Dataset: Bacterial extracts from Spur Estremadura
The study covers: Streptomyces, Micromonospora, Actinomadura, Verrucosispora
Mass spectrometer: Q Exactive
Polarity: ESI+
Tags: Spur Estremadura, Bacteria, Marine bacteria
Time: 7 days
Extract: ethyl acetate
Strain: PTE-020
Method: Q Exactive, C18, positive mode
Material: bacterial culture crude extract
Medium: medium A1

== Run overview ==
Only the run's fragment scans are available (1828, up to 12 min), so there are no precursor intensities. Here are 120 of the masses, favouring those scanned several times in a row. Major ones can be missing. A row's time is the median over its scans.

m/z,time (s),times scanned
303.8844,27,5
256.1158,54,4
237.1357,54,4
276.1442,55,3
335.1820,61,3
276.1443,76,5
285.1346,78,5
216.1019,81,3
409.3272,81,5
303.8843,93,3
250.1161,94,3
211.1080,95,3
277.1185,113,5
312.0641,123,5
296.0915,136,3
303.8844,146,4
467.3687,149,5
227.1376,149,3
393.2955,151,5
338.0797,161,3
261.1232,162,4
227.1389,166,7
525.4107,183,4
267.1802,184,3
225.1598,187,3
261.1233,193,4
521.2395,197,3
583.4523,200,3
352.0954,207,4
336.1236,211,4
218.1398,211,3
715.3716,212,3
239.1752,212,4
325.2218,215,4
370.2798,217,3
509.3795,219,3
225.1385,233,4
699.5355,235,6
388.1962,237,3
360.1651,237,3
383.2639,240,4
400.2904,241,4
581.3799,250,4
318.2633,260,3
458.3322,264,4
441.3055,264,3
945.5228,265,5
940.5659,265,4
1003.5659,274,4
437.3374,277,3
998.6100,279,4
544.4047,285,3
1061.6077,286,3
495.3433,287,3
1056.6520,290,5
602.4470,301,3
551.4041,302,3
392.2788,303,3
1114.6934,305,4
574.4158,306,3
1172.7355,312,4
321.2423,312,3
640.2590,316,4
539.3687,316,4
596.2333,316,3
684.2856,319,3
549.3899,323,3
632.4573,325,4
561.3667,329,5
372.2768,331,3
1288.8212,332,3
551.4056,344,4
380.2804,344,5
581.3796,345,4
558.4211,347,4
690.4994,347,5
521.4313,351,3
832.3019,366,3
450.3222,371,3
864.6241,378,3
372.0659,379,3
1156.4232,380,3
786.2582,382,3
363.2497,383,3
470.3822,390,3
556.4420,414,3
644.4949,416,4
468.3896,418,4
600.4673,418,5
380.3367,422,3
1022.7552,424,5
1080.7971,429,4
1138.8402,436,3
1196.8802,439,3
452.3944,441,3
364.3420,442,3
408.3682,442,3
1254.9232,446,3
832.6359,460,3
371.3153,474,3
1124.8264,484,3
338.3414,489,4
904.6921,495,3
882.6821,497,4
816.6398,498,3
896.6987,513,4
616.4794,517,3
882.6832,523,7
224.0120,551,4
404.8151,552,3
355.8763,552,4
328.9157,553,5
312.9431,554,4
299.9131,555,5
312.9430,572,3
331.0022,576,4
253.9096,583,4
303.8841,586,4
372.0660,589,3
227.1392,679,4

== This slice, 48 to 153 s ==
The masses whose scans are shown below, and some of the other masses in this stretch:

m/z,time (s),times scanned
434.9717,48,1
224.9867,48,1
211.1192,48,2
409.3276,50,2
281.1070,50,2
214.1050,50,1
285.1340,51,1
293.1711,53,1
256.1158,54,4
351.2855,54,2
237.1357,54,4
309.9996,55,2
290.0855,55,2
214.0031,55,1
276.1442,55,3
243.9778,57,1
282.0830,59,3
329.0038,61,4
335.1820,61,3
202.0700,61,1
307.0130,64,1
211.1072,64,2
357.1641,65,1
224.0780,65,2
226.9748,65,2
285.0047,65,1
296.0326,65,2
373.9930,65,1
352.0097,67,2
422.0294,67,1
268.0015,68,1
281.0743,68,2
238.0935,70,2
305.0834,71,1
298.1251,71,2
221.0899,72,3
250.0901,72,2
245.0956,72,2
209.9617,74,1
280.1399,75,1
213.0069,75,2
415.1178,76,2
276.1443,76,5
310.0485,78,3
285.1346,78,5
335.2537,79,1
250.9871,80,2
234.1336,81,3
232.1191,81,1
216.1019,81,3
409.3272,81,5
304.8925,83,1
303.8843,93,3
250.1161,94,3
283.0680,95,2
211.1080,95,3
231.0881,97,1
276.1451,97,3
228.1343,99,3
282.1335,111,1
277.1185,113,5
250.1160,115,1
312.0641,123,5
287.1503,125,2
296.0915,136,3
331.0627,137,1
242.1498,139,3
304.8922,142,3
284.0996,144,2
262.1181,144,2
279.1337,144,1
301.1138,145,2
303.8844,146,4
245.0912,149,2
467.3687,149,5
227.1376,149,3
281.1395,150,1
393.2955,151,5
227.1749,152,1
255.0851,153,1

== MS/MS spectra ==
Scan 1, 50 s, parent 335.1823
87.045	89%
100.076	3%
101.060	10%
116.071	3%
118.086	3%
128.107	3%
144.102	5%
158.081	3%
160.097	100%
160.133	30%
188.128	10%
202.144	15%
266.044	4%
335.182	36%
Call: Formula candidates: C14H27N2O7+ 0.11. Small ions: 101.060 C5H9O2+, 87.045 C4H7O2+.

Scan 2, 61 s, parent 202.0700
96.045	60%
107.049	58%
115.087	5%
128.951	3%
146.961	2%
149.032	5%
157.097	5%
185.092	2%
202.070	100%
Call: Formula candidates: C8H12NO5+ 0.31. Small ions: 96.045 C5H6NO+.

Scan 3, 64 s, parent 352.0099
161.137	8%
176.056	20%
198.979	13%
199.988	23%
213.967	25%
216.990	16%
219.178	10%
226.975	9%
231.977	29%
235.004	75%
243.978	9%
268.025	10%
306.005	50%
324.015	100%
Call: Formula candidates: C9H12N3O8P2+ 0.47; C11H12Cl2N3O6+ 0.33. Precursor loses CO to 324.015, CH2O2 to 306.005.

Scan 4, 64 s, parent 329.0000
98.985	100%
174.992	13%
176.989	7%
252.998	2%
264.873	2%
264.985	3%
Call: Likely inorganic or metal-containing ion.

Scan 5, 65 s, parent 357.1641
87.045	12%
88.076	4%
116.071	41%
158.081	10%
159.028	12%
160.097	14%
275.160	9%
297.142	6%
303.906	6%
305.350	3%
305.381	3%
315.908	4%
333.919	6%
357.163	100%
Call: Precursor loses C2H4O2 to 297.142. Small ions: 158.081 C7H12NO3+, 116.071 C5H10NO2+, 88.076 C4H10NO+, 87.045 C4H7O2+.

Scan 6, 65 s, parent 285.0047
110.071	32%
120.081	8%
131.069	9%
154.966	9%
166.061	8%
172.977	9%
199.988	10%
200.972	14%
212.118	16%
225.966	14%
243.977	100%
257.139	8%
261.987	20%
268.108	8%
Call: Likely inorganic or metal-containing ion.

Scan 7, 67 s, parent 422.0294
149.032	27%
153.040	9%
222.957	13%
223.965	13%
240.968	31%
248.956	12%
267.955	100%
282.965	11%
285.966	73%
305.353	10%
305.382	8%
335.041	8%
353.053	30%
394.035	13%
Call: Likely inorganic or metal-containing ion.

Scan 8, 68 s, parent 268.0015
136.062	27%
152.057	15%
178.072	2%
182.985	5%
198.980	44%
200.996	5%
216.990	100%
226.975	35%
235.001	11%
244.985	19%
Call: Ion formula probably C11H7ClNO5+.

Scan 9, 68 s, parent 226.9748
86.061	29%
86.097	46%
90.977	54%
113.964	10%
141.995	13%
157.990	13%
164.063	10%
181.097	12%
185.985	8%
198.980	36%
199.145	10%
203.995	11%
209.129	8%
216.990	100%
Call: Likely metal adduct ion.

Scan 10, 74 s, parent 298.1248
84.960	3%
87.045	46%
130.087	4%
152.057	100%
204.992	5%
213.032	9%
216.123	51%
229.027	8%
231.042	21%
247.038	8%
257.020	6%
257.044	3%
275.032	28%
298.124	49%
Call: The ion is C12H21NNaO6+.

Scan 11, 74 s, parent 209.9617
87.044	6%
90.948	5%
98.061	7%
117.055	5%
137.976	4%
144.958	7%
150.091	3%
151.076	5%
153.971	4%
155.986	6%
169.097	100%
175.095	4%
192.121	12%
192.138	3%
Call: No confident match or formula.

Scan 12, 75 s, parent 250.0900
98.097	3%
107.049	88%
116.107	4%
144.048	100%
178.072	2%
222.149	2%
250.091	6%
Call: Formula candidates: C13H16NO2S+ 0.87. Top candidate: [M+H]+ of C13H15NO2S. Under C13H16NO2S+: assigned product ions: 144.048 C6H10NOS+, 107.049 C7H7O+.

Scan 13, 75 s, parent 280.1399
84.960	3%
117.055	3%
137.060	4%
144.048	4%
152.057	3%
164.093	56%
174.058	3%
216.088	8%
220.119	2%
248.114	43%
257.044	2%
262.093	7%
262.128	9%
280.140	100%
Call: C12H18N5O3+; most likely C12H17N5O3 as [M+H]+. No structure assigned. A better scan would help confirm this.
Peak assignments:
- 280.140 C12H18N5O3+ (precursor)
- 262.128 C12H16N5O2+ (loss of H2O)
- 248.114 C11H14N5O2+ (loss of CH4O)
- 216.088 C10H10N5O+
- 164.093 C7H10N5+
- 152.057 C5H6N5O+
- 137.060 C8H9O2+
- 117.055 C5H9O3+

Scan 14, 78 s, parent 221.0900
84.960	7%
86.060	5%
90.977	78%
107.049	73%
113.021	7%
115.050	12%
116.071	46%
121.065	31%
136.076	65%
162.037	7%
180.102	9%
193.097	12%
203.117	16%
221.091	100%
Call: Small ions: 136.076 C8H10NO+, 121.065 C8H9O+, 116.071 C5H10NO2+, 115.050 C4H7N2O2+, 107.049 C7H7O+, 86.060 C4H8NO+. Often a marker: 136.076 (tyrosine immonium); isomers are possible.

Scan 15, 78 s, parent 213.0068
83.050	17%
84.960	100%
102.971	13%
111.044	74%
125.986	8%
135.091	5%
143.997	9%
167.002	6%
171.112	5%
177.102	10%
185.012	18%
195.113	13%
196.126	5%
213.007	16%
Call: Precursor loses CO to 185.012.

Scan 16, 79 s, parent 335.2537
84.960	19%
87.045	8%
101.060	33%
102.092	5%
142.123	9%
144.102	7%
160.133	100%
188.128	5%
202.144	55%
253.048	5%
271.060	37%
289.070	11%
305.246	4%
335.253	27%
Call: C16H35N2O5+; most likely C16H34N2O5 as [M+H]+. No structure assigned.
Ranked candidates for C16H34N2O5 [M+H]+:
- CC(=O)OC(C)CN(CCN(CC(C)O)CC(C)O)CC(C)O (in silico): 0.15
- something else: 0.85
Peak assignments:
- 335.253 C16H35N2O5+ (precursor)
- 202.144 C10H20NO3+
- 188.128 C9H18NO3+
- 160.133 C8H18NO2+
- 144.102 C7H14NO2+
- 142.123 C8H16NO+
- 102.092 C5H12NO+
- 101.060 C5H9O2+
- 87.045 C4H7O2+

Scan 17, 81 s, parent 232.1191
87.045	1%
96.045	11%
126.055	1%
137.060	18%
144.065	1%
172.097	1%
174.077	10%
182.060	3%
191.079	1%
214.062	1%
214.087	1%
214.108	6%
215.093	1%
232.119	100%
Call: Precursor loses H2O to 214.108. Small ions: 172.097 C8H14NO3+, 96.045 C5H6NO+, 87.045 C4H7O2+.

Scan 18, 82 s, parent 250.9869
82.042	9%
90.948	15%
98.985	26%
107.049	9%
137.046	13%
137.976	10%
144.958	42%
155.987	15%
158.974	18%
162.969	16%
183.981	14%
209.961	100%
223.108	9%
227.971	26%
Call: Likely inorganic or metal-containing ion.

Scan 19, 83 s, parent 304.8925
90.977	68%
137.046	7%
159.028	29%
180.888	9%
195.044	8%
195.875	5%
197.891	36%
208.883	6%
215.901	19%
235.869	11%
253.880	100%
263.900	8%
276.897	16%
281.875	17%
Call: Likely inorganic or metal-containing ion.

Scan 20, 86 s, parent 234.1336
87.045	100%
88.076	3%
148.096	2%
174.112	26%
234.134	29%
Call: Tentatively 2-[2-acetyloxyethyl(2-hydroxyethyl)amino]ethyl acetate, CC(=O)OCCN(CCO)CCOC(C)=O (C10H19NO5, [M+H]+). Likely class: Carboxylic acids and derivatives.
Ranked candidates for C10H19NO5 [M+H]+:
- 2-[2-acetyloxyethyl(2-hydroxyethyl)amino]ethyl acetate, CC(=O)OCCN(CCO)CCOC(C)=O: 0.64
- something else: 0.36
Peak assignments:
- 234.134 C10H20NO5+ (precursor)
- 174.112 C8H16NO3+ (loss of C2H4O2)
- 87.045 C4H7O2+

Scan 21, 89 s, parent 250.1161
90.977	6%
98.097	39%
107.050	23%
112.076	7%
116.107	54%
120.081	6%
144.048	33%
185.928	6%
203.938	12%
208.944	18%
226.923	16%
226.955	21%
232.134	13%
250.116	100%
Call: C10H17N3NaO3+; most likely C10H17N3O3 as [M+Na]+. No structure assigned. Likely class: Carboxylic acids and derivatives. This ion alone may not settle the call.
Peak assignments:
- 250.116 C10H17N3NaO3+ (precursor)
- 120.081 C8H10N+
- 116.107 C6H14NO+
- 112.076 C6H10NO+
- 107.050 C7H7O+
- 98.097 C6H12N+

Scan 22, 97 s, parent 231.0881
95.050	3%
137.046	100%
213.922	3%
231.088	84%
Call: Ion formula probably C11H11N4O2+.
Peak assignments:
- 231.088 C11H11N4O2+ (precursor)
- 137.046 C5H5N4O+ (loss of C6H6O)

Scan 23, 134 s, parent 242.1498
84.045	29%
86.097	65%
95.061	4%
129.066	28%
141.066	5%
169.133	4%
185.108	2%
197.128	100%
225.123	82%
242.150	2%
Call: [M+H]+ of C11H19N3O3; a weak lead is CC(C)CC1NC(=O)C(CCC(N)=O)NC1=O or something close to it. Likely class: Carboxylic acids and derivatives.
Peak assignments:
- 242.150 C11H20N3O3+ (precursor)
- 225.123 C11H17N2O3+ (loss of NH3)
- 197.128 C10H17N2O2+ (loss of CH3NO)
- 141.066 C6H9N2O2+
- 129.066 C5H9N2O2+
- 86.097 C5H12N+
- 84.045 C4H6NO+

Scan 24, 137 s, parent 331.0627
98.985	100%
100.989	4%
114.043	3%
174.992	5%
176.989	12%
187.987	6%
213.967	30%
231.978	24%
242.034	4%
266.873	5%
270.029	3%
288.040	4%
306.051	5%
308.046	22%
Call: Likely inorganic or metal-containing ion.

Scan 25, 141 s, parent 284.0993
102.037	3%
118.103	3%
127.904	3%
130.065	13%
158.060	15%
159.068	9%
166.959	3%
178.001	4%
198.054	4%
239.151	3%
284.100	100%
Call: C13H15N3NaO3+; most likely C13H15N3O3 as [M+Na]+. No structure assigned. This ion alone may not settle the call.
Peak assignments:
- 284.100 C13H15N3NaO3+ (precursor)
- 198.054 C12H8NO2+
- 159.068 C10H9NO+•
- 158.060 C10H8NO+
- 130.065 C9H8N+

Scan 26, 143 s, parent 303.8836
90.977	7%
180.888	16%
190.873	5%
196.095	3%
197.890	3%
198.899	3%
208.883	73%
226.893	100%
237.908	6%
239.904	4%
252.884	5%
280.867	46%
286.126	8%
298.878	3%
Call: Likely inorganic or metal-containing ion.

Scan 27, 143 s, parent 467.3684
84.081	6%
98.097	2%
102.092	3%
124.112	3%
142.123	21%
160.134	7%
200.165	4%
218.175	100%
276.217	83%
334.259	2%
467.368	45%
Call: Ion formula probably C23H51N2O7+.
Peak assignments:
- 467.368 C23H51N2O7+ (precursor)
- 276.217 C14H30NO4+
- 218.175 C11H24NO3+
- 200.165 C11H22NO2+
- 160.134 C8H18NO2+
- 142.123 C8H16NO+
- 84.081 C5H10N+

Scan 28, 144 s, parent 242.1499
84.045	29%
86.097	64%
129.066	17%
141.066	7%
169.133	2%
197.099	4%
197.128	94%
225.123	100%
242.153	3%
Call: [M+H]+ of C11H19N3O3; a weak lead is CC(C)CC1NC(=O)C(CCC(N)=O)NC1=O or something close to it. Likely class: Carboxylic acids and derivatives.
Peak assignments:
- 225.123 C11H17N2O3+ (loss of NH3)
- 197.128 C10H17N2O2+ (loss of CH3NO)
- 141.066 C6H9N2O2+
- 129.066 C5H9N2O2+
- 86.097 C5H12N+
- 84.045 C4H6NO+

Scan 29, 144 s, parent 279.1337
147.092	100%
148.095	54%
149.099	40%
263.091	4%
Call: Tentatively alpha-ribazole, Cc1cc2ncn(C3OC(CO)C(O)C3O)c2cc1C (C14H18N2O4, [M+H]+). Likely class: Nucleoside and nucleotide analogues.
Ranked candidates for C14H18N2O4 [M+H]+:
- alpha-ribazole, Cc1cc2ncn(C3OC(CO)C(O)C3O)c2cc1C: 0.53
- something else: 0.47
Peak assignments:
- 147.092 C9H11N2+

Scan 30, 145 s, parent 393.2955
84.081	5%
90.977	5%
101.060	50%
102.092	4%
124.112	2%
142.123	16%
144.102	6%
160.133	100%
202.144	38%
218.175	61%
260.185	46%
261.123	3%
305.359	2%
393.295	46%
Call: Formula candidates: C19H41N2O6+ 0.44. Small ions: 142.123 C8H16NO+, 101.060 C5H9O2+.

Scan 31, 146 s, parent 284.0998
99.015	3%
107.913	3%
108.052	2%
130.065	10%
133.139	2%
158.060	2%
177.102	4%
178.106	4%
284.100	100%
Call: C13H15N3NaO3+; most likely C13H15N3O3 as [M+Na]+. No structure assigned. This ion alone may not settle the call.
Peak assignments:
- 284.100 C13H15N3NaO3+ (precursor)
- 177.102 C10H13N2O+
- 158.060 C10H8NO+
- 130.065 C9H8N+
- 108.052 C3H7N3Na+

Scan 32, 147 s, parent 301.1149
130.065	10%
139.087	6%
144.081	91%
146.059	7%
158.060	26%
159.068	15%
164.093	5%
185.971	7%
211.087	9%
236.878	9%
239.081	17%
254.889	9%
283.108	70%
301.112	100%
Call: Small ions: 144.081 C10H10N+, 139.087 C7H11N2O+, 130.065 C9H8N+.

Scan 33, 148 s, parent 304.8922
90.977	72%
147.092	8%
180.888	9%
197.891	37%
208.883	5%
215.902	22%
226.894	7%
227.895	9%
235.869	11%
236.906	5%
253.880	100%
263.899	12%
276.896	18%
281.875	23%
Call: Likely inorganic or metal-containing ion.

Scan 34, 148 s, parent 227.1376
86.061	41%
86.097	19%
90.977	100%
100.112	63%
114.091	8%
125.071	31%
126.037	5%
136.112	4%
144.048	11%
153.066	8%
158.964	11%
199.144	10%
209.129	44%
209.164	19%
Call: Small ions: 125.071 C6H9N2O+, 114.091 C6H12NO+, 100.112 C6H14N+, 86.097 C5H12N+, 86.061 C4H8NO+. Often a marker: 86.097 (leucine or isoleucine immonium); isomers are possible.

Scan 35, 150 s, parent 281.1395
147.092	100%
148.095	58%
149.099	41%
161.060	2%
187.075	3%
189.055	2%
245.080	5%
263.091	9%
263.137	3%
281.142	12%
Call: Ion formula probably C15H21O5+. The call may need more than this one scan. Some main peaks are unassigned, so the spectrum may be mixed.

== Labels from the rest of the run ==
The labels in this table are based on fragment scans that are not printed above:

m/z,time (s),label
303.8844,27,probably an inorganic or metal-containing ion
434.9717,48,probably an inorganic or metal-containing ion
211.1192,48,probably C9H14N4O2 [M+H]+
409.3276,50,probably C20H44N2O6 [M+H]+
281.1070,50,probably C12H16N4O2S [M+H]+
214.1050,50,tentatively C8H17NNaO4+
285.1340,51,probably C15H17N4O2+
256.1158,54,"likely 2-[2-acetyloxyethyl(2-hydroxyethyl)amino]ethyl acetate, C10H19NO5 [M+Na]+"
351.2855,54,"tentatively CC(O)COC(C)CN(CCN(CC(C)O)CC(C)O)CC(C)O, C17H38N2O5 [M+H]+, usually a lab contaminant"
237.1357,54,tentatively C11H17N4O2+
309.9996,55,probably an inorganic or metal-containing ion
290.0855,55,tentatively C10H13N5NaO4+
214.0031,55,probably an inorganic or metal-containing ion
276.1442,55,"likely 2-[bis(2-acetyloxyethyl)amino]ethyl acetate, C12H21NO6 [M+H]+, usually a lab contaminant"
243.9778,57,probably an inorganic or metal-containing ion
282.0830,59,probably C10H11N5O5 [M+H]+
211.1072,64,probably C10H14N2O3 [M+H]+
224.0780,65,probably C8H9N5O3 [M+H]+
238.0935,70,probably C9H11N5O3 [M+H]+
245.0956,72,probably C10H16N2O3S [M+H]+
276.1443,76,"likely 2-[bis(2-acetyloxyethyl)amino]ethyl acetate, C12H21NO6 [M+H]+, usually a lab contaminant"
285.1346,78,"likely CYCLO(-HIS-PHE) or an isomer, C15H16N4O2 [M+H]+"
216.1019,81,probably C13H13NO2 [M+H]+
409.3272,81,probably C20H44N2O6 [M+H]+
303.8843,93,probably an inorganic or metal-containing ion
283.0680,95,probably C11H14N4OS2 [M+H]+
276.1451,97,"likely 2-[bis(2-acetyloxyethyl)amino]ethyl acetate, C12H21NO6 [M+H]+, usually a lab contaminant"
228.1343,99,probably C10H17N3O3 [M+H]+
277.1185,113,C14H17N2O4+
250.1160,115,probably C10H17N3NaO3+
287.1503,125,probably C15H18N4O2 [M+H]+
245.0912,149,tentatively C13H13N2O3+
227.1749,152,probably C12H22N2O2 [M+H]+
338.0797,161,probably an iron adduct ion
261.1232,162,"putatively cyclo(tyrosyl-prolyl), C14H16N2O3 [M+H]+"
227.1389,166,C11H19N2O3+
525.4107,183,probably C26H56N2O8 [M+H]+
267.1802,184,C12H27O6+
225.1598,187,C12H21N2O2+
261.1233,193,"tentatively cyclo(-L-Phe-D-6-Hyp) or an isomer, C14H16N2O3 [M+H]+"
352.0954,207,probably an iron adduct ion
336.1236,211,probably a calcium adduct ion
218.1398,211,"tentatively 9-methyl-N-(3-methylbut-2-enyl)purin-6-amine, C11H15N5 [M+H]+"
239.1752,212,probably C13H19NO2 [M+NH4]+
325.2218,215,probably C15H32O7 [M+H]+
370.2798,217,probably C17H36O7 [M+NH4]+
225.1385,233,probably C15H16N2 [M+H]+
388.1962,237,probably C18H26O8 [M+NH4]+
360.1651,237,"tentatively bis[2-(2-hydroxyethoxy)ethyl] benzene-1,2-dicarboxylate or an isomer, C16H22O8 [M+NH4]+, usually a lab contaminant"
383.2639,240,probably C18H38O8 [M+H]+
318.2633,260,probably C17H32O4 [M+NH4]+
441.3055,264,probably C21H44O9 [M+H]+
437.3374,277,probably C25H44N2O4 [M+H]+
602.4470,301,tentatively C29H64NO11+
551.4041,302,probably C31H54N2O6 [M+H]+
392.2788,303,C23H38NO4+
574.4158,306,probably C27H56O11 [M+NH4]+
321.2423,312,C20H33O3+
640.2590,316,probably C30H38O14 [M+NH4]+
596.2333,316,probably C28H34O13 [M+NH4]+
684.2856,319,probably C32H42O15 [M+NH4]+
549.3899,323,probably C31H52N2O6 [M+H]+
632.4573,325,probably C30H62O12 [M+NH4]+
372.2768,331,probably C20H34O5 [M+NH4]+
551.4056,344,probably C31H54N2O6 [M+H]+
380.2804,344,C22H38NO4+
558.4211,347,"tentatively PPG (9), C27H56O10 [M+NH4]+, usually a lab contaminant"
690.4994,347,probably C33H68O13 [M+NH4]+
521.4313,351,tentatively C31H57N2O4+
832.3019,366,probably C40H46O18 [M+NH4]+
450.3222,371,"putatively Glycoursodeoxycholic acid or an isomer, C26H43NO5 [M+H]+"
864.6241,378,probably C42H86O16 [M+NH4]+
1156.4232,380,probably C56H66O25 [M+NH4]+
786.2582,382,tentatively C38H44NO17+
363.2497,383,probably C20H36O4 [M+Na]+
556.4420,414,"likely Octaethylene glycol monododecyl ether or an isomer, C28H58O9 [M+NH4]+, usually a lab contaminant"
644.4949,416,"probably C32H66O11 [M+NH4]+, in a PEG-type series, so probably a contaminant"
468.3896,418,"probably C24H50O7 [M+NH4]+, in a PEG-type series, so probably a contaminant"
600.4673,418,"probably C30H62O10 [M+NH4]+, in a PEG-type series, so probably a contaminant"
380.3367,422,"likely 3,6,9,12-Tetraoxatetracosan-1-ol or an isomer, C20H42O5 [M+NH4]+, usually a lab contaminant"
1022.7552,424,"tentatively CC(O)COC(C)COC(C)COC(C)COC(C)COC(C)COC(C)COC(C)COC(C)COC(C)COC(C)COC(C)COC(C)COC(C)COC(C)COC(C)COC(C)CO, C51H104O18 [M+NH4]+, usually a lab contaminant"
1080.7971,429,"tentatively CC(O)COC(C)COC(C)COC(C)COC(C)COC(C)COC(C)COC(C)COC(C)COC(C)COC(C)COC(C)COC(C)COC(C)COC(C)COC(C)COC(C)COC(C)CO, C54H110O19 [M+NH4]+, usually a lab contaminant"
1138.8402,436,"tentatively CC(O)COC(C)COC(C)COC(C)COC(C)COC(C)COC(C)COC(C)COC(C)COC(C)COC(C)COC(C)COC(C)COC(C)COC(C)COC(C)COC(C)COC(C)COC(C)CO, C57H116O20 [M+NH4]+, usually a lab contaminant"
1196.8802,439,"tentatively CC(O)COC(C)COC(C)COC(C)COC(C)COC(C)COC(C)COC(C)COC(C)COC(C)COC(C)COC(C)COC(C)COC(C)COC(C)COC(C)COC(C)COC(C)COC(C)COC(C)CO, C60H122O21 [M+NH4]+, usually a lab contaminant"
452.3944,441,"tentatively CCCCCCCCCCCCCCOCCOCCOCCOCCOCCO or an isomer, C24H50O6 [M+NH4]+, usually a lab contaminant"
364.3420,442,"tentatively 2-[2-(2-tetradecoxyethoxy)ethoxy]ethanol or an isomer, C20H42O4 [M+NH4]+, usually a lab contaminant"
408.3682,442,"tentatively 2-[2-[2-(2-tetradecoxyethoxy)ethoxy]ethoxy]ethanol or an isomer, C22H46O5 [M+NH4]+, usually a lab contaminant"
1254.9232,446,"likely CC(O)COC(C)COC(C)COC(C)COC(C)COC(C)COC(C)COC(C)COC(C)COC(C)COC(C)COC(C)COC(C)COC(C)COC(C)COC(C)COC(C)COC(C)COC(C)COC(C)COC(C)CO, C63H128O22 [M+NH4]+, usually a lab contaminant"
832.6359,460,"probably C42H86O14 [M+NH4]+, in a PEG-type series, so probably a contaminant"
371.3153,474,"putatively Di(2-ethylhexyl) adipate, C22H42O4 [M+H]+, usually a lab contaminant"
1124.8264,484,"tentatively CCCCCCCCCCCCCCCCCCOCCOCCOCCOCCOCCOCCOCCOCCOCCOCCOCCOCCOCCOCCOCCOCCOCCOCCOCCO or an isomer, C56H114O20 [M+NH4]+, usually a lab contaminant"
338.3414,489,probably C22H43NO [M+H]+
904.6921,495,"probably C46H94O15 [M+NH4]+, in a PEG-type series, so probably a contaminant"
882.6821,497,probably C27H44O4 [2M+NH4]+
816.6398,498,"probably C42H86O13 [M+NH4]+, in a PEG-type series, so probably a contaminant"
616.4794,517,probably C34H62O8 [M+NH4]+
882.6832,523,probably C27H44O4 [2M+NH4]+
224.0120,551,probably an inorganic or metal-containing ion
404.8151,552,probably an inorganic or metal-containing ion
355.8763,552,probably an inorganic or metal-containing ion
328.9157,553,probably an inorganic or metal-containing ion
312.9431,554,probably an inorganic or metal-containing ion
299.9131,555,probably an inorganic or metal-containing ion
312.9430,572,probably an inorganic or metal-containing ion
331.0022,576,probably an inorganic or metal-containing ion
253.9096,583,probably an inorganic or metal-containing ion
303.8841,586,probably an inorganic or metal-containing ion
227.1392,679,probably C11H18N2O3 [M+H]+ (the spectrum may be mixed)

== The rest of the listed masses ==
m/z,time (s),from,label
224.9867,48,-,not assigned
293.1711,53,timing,"probably [M+NH4]+ of the molecule that gives 276.1442 (likely 2-[bis(2-acetyloxyethyl)amino]ethyl acetate), usually a lab contaminant"
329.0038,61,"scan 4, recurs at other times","probably an inorganic or metal-containing ion (perhaps background, or a peak's tail)"
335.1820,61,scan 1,not assigned
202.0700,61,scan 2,not assigned
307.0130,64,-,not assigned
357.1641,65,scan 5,not assigned
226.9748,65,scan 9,probably a metal adduct ion
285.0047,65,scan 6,probably an inorganic or metal-containing ion
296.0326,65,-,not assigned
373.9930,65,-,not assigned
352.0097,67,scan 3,not assigned
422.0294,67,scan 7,probably an inorganic or metal-containing ion
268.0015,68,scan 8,tentatively C11H7ClNO5+
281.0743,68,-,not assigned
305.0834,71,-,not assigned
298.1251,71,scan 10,probably C12H21NNaO6+
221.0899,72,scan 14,not assigned
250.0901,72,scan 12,not assigned
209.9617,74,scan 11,not assigned
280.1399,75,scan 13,probably C12H17N5O3 [M+H]+
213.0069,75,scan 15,not assigned
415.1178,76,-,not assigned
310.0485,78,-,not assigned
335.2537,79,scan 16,probably C16H34N2O5 [M+H]+
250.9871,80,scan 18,probably an inorganic or metal-containing ion
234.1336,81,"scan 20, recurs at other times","tentatively 2-[2-acetyloxyethyl(2-hydroxyethyl)amino]ethyl acetate, C10H19NO5 [M+H]+ (perhaps background, or a peak's tail)"
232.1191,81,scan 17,not assigned
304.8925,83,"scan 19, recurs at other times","probably an inorganic or metal-containing ion (perhaps background, or a peak's tail)"
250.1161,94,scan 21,probably C10H17N3O3 [M+Na]+
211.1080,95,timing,probably [M+H-NH3]+ of the molecule that gives 228.1343 (C10H17N3O3)
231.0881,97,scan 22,tentatively C11H11N4O2+
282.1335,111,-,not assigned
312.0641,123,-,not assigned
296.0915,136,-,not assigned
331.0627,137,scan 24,probably an inorganic or metal-containing ion
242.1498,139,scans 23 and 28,"tentatively CC(C)CC1NC(=O)C(CCC(N)=O)NC1=O or an isomer, C11H19N3O3 [M+H]+"
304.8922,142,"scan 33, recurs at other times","probably an inorganic or metal-containing ion (perhaps background, or a peak's tail)"
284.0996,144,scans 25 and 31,probably C13H15N3O3 [M+Na]+
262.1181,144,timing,probably [M+H]+ of the molecule that gives 284.0996 (C13H15N3O3)
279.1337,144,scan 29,"tentatively alpha-ribazole, C14H18N2O4 [M+H]+"
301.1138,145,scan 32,not assigned
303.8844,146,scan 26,probably an inorganic or metal-containing ion
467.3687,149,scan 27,tentatively C23H51N2O7+
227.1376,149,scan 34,not assigned
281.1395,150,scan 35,tentatively C15H21O5+ (the spectrum may be mixed)
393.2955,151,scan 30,not assigned
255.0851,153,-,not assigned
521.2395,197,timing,probably [2M+H]+ of the molecule that gives 261.1233 (tentatively cyclo(-L-Phe-D-6-Hyp) or an isomer)
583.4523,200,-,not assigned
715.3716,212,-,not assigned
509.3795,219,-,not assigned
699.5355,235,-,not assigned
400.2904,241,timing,probably [M+NH4]+ of the molecule that gives 383.2639 (C18H38O8)
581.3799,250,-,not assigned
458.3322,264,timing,probably [M+NH4]+ of the molecule that gives 441.3055 (C21H44O9)
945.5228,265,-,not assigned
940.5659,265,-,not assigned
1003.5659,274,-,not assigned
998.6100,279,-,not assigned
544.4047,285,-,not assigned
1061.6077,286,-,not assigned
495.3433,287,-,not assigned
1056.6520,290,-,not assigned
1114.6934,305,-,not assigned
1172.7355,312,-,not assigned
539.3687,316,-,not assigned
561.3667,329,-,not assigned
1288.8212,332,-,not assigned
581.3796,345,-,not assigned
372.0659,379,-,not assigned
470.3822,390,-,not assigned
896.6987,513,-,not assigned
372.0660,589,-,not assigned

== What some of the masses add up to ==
- At 55 s, 2 masses probably come from one molecule, likely 2-[bis(2-acetyloxyethyl)amino]ethyl acetate (C12H21NO6), usually a lab contaminant: 276.1442 [M+H]+ and 293.1711 [M+NH4]+.
- At 99 s, 2 masses probably come from one molecule, C10H17N3O3: 228.1343 [M+H]+ and 211.1080 [M+H-NH3]+.
- At 144 s, 2 masses probably come from one molecule, C13H15N3O3: 284.0996 [M+Na]+ and 262.1181 [M+H]+.
- At 193 s, 2 masses probably come from one molecule, tentatively cyclo(-L-Phe-D-6-Hyp) or an isomer (C14H16N2O3): 261.1233 [M+H]+ and 521.2395 [2M+H]+.
- At 240 s, 2 masses probably come from one molecule, C18H38O8: 383.2639 [M+H]+ and 400.2904 [M+NH4]+.
- At 264 s, 2 masses probably come from one molecule, C21H44O9: 441.3055 [M+H]+ and 458.3322 [M+NH4]+.